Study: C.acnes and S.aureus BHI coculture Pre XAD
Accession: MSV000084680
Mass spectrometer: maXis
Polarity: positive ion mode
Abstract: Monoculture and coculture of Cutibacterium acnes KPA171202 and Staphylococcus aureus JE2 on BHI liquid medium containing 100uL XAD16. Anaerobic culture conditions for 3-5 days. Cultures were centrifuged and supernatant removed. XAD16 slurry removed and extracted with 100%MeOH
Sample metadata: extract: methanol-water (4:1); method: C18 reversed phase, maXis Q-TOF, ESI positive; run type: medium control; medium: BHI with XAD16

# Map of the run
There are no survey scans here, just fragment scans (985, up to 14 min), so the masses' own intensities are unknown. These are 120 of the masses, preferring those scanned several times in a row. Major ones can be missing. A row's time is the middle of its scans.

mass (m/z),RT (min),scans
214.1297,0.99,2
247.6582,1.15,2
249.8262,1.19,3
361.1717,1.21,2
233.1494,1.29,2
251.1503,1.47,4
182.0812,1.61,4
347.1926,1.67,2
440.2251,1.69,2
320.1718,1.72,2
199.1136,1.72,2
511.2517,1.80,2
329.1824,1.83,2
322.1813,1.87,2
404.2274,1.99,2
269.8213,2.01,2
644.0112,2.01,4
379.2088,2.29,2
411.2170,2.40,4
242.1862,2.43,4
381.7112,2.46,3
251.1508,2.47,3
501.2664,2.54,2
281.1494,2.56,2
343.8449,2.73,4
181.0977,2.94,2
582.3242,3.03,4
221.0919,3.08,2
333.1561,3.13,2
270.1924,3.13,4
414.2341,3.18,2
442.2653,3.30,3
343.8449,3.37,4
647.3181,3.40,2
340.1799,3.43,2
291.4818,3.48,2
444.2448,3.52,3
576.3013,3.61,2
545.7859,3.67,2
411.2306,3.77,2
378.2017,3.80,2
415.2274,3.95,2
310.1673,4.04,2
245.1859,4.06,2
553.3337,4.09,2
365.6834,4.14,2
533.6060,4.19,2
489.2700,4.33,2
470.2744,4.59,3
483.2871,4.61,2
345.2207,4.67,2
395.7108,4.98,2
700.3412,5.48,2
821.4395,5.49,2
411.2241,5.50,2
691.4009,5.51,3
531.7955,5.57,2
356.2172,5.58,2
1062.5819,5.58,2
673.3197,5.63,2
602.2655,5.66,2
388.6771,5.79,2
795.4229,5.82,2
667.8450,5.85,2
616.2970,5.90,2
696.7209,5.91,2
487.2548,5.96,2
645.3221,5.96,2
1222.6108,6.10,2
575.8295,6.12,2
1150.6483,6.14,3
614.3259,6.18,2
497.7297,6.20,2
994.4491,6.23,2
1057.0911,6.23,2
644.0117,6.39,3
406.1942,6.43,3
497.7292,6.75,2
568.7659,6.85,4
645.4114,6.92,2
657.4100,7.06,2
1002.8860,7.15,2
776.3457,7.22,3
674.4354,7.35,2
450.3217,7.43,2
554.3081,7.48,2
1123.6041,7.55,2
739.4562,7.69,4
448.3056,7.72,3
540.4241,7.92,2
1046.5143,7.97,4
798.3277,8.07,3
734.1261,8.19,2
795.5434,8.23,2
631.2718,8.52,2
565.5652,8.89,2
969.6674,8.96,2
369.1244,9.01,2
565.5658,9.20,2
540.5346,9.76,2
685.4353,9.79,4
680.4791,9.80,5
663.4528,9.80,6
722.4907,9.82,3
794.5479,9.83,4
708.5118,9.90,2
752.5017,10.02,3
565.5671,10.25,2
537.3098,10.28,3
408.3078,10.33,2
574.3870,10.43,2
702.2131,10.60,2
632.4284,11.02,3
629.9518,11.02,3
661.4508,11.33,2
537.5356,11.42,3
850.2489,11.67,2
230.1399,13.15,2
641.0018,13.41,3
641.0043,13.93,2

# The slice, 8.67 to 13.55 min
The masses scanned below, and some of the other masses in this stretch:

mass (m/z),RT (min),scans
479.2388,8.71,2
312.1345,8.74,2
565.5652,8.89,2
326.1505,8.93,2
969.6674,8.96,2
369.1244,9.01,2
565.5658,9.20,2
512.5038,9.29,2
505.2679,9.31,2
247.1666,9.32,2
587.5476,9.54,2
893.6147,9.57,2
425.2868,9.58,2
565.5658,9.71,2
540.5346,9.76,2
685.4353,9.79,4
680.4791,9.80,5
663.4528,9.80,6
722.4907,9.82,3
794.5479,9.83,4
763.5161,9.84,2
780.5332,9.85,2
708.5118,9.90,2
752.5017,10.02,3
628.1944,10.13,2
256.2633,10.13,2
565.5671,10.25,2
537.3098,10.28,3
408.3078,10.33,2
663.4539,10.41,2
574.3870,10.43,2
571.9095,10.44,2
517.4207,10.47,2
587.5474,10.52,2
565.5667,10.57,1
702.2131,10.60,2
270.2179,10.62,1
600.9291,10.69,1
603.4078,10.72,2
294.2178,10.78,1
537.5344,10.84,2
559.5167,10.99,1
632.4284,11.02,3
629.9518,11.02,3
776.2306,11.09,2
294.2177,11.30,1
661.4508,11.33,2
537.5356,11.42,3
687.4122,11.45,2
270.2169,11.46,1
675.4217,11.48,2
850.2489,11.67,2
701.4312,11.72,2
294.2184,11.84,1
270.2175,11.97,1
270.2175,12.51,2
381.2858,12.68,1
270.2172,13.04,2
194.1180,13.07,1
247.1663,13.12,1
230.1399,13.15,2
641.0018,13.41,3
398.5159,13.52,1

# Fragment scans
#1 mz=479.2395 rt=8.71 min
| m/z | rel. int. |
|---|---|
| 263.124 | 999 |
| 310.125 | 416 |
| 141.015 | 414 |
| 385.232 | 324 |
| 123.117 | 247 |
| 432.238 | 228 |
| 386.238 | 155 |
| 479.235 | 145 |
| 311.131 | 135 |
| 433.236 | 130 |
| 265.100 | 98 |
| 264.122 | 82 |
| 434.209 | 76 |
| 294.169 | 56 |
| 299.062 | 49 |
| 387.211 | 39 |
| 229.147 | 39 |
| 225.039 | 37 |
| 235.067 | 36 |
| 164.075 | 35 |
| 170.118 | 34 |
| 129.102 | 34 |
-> Ion C22H36N2NaO8+, likely [M+Na]+ of C22H36N2O8; structure open.
Peak assignments:
123.117 C9H15+
263.124 C10H19N2O6+
264.122 C14H18NO4+
265.100 C7H18N2NaO7+
294.169 C16H24NO4+ loss of C6H12NNaO4
310.125 C13H21NNaO6+ loss of C9H15NO2
479.235 C22H36N2NaO8+ (precursor)

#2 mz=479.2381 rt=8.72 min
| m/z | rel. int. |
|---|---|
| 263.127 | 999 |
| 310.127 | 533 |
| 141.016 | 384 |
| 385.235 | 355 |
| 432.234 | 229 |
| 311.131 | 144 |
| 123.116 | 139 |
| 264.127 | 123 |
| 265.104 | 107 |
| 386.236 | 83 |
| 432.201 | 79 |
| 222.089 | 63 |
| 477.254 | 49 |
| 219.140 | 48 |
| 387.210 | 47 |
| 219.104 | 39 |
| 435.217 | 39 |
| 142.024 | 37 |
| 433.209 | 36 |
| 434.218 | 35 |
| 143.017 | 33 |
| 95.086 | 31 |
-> Ion C22H36N2NaO8+, likely [M+Na]+ of C22H36N2O8; structure open.
Peak assignments:
123.116 C9H15+
141.016 C4H6NaO4+
385.235 C19H33N2O6+ loss of C3H3NaO2
387.210 C16H32N2NaO7+ loss of C6H4O
432.201 C21H31NNaO7+ loss of CH5NO

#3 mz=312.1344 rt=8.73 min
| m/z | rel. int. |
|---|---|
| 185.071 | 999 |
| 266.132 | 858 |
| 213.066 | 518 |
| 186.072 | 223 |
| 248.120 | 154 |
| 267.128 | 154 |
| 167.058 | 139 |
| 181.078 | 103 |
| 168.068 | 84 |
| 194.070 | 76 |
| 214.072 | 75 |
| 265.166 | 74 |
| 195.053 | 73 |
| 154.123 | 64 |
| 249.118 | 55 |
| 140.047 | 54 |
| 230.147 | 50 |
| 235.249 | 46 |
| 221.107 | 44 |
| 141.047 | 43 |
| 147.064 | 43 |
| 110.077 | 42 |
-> Ion C17H18N3O3+, likely [M+H]+ of C17H17N3O3; structure open. This scan alone may not settle the call.
Ranked candidates for C17H17N3O3 [M+H]+:
0.28 CC(C)C(NC(=O)c1cc2c(cn1)[nH]c1ccccc12)C(=O)O
0.08 CC(C)C(NC(=O)c1nccc2c1[nH]c1ccccc12)C(=O)O (in silico)
0.64 something else
Peak assignments:
167.058 C8H9NO3+•
185.071 C11H9N2O+ loss of C6H9NO2
194.070 C12H8N3+ loss of C5H10O3
213.066 C12H9N2O2+ loss of C5H9NO
221.107 C15H13N2+ loss of C2H5NO3

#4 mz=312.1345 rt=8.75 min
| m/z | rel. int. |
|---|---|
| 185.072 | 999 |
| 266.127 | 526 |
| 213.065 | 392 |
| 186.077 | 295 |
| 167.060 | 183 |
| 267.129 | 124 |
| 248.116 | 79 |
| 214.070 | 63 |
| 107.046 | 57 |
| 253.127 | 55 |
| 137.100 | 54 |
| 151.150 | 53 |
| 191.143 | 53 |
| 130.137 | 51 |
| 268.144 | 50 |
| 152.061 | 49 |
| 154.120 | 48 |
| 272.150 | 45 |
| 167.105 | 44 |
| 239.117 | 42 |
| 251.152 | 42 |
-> Composition C17H18N3O3+; not identified further. This scan alone may not settle the call.

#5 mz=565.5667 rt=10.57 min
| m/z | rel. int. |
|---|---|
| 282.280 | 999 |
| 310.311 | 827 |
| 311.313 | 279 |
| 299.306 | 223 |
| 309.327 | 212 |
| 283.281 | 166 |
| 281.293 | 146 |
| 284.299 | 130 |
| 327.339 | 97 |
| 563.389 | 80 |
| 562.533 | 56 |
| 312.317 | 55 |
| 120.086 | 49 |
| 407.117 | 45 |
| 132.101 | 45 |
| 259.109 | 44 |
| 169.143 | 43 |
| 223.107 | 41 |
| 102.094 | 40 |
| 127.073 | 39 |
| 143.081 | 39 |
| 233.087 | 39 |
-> [M+H]+ of C36H72N2O2; probably N-[2-(hexadecanoylamino)ethyl]octadecanamide, CCCCCCCCCCCCCCCCCC(=O)NCCNC(=O)CCCCCCCCCCCCCCC or a near isomer. Class: Fatty Acyls. This scan alone may not settle the call.
Peak assignments:
282.280 C18H36NO+
299.306 C18H39N2O+
309.327 C20H41N2+
310.311 C20H40NO+
327.339 C20H43N2O+

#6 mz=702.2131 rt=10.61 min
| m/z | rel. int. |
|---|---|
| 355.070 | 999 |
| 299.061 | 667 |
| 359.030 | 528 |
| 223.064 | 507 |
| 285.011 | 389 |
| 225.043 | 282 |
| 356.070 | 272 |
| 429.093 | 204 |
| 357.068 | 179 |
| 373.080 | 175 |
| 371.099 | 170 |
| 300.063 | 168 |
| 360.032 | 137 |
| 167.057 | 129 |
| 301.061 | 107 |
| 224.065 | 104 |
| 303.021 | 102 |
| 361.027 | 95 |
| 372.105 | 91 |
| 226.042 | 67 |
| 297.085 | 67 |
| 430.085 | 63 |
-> Reads as siloxane background ion.

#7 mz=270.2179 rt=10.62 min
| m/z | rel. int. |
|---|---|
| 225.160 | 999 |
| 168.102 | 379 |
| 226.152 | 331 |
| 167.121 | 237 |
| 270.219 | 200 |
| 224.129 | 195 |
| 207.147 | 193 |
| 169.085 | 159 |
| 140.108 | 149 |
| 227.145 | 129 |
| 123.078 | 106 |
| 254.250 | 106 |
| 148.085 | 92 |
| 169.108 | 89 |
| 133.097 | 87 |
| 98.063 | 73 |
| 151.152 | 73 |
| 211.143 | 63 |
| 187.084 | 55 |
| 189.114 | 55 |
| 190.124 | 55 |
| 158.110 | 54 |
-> Ion formula probably C14H28N3O2+. This scan alone may not settle the call.

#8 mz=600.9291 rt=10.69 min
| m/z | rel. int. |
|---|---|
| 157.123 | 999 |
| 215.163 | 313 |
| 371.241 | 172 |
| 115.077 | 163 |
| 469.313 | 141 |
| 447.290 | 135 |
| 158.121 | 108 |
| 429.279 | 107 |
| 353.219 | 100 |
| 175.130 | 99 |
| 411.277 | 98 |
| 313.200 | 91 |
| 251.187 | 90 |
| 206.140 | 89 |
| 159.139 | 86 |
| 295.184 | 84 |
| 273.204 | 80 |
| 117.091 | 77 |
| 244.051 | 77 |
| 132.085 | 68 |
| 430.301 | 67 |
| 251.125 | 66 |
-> Fragments with one fitting formula: 159.139 C9H19O2+, 157.123 C9H17O2+.

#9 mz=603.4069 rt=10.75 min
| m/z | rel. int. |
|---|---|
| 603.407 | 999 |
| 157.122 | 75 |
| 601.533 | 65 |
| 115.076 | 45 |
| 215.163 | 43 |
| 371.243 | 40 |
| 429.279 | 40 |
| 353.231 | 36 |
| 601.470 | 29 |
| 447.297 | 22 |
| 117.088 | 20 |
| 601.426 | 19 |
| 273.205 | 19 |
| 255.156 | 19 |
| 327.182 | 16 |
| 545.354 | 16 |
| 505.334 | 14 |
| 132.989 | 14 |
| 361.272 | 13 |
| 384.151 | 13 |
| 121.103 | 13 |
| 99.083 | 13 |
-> Ion formula probably C30H60NaO10+. This scan alone may not settle the call.

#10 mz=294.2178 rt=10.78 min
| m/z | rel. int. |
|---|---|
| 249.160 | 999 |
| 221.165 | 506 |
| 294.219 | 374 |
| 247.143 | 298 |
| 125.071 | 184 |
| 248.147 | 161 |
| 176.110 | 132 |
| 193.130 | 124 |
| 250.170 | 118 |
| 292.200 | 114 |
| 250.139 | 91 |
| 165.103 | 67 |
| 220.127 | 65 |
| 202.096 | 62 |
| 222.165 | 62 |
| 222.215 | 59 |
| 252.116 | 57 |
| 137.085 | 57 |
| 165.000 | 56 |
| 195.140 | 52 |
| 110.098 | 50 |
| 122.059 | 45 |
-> Ion C16H28N3O2+, likely [M+H]+ of C16H27N3O2; structure open. This scan alone may not settle the call.
Peak assignments:
122.059 C7H8NO+ loss of C9H20N2O
125.071 C6H9N2O+ loss of C10H19NO
165.103 C9H13N2O+ loss of C7H15NO
221.165 C13H21N2O+ loss of C3H7NO
249.160 C14H21N2O2+ loss of C2H7N
294.219 C16H28N3O2+ (precursor)

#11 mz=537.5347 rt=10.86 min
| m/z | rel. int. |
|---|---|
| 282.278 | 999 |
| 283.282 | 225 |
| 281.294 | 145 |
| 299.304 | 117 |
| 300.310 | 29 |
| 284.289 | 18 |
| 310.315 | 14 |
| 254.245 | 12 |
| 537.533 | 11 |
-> Tentatively N-[2-(hexadecanoylamino)ethyl]hexadecanamide, CCCCCCCCCCCCCCCC(=O)NCCNC(=O)CCCCCCCCCCCCCCC or a related isomer (C34H68N2O2, [M+H]+). This scan alone may not settle the call.
Peak assignments:
282.278 C18H36NO+
299.304 C18H39N2O+
537.533 C34H69N2O2+ (precursor)

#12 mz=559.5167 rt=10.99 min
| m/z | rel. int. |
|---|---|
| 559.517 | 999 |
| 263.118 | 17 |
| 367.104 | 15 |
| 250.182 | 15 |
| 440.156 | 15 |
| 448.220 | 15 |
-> Composition C34H68N2NaO2+; not identified further. Another ion of the same compound would help confirm this.

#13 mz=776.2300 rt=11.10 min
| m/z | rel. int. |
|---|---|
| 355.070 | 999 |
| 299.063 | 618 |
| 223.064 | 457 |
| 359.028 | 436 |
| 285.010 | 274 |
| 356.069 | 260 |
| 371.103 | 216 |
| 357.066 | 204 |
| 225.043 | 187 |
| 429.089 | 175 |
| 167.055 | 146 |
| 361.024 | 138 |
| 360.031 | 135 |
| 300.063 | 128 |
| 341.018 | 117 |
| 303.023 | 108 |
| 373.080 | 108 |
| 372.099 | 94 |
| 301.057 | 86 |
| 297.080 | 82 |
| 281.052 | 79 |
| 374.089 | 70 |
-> Reads as siloxane background ion.

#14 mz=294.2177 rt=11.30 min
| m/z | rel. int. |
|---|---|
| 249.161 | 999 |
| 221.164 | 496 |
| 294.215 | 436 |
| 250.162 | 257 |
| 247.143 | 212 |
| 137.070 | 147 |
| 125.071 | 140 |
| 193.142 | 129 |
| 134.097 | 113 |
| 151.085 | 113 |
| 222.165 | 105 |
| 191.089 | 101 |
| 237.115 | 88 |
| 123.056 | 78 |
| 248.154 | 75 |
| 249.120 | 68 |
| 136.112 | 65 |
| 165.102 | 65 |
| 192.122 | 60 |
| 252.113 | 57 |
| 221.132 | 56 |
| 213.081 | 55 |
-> Neutral losses: C2H7N to 249.161. Fragments with one fitting formula: 136.112 C9H14N+, 134.097 C9H12N+, 123.056 C6H7N2O+.

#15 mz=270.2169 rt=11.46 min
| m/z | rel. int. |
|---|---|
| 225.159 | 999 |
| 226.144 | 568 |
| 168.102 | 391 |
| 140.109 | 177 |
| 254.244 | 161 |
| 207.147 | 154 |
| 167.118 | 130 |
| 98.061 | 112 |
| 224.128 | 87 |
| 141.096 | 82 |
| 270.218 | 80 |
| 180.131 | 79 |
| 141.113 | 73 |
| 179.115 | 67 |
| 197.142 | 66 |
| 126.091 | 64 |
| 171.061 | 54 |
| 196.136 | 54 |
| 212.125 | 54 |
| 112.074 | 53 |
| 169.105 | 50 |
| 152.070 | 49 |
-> Ion C14H28N3O2+, likely [M+H]+ of C14H27N3O2; structure open. This scan alone may not settle the call.
Peak assignments:
98.061 C5H8NO+ loss of C9H20N2O
126.091 C7H12NO+ loss of C7H16N2O
167.118 C9H15N2O+ loss of C5H13NO
168.102 C9H14NO2+ loss of C5H14N2
225.159 C12H21N2O2+ loss of C2H7N
270.218 C14H28N3O2+ (precursor)

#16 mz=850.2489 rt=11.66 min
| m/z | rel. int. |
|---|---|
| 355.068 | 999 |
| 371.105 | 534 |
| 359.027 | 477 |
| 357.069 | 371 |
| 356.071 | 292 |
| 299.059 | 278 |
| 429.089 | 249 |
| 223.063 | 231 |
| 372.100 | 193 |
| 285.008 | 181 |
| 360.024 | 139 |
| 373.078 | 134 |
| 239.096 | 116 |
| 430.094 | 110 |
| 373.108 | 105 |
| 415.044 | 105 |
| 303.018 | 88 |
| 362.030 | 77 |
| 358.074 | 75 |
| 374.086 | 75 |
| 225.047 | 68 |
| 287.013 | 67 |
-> Reads as siloxane background ion. This scan alone may not settle the call.

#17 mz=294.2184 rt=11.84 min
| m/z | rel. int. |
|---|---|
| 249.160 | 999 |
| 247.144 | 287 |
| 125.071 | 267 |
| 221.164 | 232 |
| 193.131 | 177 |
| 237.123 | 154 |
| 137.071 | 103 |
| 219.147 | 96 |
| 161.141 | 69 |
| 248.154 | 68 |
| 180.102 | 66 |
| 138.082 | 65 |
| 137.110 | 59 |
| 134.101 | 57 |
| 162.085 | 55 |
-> Ion formula probably C16H28N3O2+.
Peak assignments:
125.071 C6H9N2O+ loss of C10H19NO
137.071 C7H9N2O+ loss of C9H19NO
180.102 C10H14NO2+ loss of C6H14N2
221.164 C13H21N2O+ loss of C3H7NO
249.160 C14H21N2O2+ loss of C2H7N

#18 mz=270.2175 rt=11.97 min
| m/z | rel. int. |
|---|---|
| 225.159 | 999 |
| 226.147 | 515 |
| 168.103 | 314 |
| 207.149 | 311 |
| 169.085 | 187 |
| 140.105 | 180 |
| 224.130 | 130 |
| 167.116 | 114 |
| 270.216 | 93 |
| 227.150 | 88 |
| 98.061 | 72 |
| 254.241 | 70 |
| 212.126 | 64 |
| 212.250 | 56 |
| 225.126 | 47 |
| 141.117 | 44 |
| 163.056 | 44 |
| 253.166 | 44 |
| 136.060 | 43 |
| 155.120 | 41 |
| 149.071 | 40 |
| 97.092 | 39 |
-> Composition C14H28N3O2+; not identified further. This scan alone may not settle the call.

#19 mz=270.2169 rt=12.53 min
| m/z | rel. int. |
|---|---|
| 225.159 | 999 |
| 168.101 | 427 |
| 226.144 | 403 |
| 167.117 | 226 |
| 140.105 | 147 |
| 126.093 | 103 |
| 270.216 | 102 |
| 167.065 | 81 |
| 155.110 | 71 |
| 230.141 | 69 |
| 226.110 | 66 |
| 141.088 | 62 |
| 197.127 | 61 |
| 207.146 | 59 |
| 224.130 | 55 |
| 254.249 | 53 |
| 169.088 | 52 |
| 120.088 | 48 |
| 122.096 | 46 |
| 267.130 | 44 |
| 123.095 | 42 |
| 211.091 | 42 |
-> Ion C14H28N3O2+, likely [M+H]+ of C14H27N3O2; structure open. This scan alone may not settle the call.
Peak assignments:
122.096 C8H12N+ loss of C6H16N2O2
167.117 C9H15N2O+ loss of C5H13NO
168.101 C9H14NO2+ loss of C5H14N2
225.159 C12H21N2O2+ loss of C2H7N
270.216 C14H28N3O2+ (precursor)

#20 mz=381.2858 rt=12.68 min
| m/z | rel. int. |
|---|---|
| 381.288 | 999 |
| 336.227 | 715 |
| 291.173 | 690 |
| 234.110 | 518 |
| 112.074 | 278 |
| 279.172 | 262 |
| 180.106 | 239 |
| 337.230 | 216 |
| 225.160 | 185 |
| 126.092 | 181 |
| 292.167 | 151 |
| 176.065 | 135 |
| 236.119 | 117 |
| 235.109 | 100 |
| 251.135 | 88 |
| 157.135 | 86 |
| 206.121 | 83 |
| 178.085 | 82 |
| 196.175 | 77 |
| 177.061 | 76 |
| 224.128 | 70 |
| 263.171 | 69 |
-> Neutral losses: C2H7N to 336.227. Fragments with one fitting formula: 126.092 C7H12NO+.

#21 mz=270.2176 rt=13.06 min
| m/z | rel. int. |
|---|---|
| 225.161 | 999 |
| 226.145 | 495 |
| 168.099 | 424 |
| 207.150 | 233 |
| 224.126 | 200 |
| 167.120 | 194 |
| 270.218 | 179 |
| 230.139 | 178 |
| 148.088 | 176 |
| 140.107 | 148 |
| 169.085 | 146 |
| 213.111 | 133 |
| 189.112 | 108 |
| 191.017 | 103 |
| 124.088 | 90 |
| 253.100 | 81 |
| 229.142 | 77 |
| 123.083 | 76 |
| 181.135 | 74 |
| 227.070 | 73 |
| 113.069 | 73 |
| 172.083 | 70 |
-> Ion formula probably C14H28N3O2+. This scan alone may not settle the call.

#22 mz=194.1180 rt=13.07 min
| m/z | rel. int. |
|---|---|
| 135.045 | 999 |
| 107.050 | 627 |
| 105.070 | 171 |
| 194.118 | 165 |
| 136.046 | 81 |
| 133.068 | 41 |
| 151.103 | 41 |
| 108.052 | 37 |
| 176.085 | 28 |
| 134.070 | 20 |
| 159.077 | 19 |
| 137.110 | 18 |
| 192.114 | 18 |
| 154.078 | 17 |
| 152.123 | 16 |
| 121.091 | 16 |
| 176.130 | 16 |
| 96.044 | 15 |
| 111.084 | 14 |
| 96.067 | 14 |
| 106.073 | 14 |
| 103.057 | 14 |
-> Composition C11H16NO2+; not identified further. This scan alone may not settle the call.
Ranked candidates for C11H16NO2 [M]+:
0.24 (4-carboxyphenyl)methyl-trimethylazanium, C[N+](C)(C)Cc1ccc(C(=O)O)cc1
0.76 something else
Peak assignments:
105.070 C8H9+ loss of C3H7NO2
135.045 C8H7O2+ loss of C3H9N

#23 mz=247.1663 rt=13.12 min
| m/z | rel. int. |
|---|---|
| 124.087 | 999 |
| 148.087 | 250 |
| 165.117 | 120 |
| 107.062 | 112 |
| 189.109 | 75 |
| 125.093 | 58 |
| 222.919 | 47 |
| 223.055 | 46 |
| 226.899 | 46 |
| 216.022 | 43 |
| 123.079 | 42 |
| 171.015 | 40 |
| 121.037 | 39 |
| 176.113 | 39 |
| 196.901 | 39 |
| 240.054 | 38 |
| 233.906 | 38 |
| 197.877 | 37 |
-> Composition C12H19N6+; not identified further. This scan alone may not settle the call.
Peak assignments:
124.087 C6H10N3+ loss of C6H9N3
148.087 C8H10N3+ loss of C4H9N3

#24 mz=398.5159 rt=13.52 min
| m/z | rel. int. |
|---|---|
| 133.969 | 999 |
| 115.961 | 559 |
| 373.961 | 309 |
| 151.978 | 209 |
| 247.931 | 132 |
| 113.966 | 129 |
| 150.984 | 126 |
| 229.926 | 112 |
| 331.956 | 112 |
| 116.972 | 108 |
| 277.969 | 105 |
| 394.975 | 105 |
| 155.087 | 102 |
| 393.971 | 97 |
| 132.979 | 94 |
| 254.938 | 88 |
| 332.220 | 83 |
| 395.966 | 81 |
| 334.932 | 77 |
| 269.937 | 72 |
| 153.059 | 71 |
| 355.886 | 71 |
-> Reads as inorganic or metal-containing ion.

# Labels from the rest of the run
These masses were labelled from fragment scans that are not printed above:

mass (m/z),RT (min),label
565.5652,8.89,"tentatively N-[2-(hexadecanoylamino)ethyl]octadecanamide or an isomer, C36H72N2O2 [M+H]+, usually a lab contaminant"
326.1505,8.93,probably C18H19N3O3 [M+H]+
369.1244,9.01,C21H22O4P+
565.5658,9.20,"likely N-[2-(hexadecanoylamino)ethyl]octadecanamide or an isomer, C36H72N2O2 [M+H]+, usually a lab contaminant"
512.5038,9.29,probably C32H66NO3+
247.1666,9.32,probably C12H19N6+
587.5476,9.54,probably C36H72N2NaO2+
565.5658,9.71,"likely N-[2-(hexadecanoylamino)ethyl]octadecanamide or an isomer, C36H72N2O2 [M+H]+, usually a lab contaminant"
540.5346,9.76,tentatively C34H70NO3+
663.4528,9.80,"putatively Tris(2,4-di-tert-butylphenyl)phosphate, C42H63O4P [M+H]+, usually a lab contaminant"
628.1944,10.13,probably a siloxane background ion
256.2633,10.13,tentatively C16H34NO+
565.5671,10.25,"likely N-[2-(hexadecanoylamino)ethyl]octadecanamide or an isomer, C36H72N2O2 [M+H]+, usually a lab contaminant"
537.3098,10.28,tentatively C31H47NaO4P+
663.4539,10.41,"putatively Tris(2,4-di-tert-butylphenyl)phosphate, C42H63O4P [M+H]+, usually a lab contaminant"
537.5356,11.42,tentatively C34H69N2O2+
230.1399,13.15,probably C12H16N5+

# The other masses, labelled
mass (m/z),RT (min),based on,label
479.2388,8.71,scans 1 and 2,probably C22H36N2O8 [M+Na]+
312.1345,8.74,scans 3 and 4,probably C17H17N3O3 [M+H]+
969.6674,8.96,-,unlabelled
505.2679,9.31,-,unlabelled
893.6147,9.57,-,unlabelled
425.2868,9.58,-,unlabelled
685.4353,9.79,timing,"probably [M+Na]+ of the molecule that gives 663.4528 (putatively Tris(2,4-di-tert-butylphenyl)phosphate), usually a lab contaminant"
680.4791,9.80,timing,"probably [M+NH4]+ of the molecule that gives 663.4528 (putatively Tris(2,4-di-tert-butylphenyl)phosphate), usually a lab contaminant"
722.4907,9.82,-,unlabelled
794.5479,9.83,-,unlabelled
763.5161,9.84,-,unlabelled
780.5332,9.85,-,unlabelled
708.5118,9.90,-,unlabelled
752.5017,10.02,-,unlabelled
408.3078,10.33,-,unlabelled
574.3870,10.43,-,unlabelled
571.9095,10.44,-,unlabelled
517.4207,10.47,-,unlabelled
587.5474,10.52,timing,"probably [M+Na]+ of the molecule that gives 565.5667 (likely N-[2-(hexadecanoylamino)ethyl]octadecanamide or an isomer), usually a lab contaminant"
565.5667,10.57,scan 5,"likely N-[2-(hexadecanoylamino)ethyl]octadecanamide or an isomer, C36H72N2O2 [M+H]+, usually a lab contaminant"
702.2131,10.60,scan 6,probably a siloxane background ion
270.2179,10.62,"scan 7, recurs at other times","tentatively C14H28N3O2+ (perhaps background, or a peak's tail)"
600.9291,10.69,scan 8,unlabelled
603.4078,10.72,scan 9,tentatively C30H60NaO10+
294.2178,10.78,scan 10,probably C16H27N3O2 [M+H]+
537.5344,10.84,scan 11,"tentatively N-[2-(hexadecanoylamino)ethyl]hexadecanamide or an isomer, C34H68N2O2 [M+H]+, usually a lab contaminant"
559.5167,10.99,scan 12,probably C34H68N2NaO2+
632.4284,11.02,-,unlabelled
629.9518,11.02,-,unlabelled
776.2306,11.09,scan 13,probably a siloxane background ion
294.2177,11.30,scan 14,unlabelled
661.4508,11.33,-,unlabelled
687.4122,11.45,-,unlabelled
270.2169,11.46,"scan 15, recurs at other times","probably C14H27N3O2 [M+H]+ (perhaps background, or a peak's tail)"
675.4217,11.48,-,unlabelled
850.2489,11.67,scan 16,probably a siloxane background ion
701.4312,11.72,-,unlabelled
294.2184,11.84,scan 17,tentatively C16H28N3O2+
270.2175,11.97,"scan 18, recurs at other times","probably C14H28N3O2+ (perhaps background, or a peak's tail)"
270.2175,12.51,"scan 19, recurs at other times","probably C14H27N3O2 [M+H]+ (perhaps background, or a peak's tail)"
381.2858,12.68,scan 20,unlabelled
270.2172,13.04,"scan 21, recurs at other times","tentatively C14H28N3O2+ (perhaps background, or a peak's tail)"
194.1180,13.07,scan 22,probably C11H16NO2+
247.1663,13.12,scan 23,probably C12H19N6+
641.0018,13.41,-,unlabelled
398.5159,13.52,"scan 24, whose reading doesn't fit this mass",unlabelled

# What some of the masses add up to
- At 9.80 min, 3 masses probably come from one molecule, putatively Tris(2,4-di-tert-butylphenyl)phosphate (C42H63O4P), usually a lab contaminant: 663.4528 [M+H]+, 685.4353 [M+Na]+ and 680.4791 [M+NH4]+.
- At 10.57 min, 2 masses probably come from one molecule, likely N-[2-(hexadecanoylamino)ethyl]octadecanamide or an isomer (C36H72N2O2), usually a lab contaminant: 565.5667 [M+H]+ and 587.5474 [M+Na]+.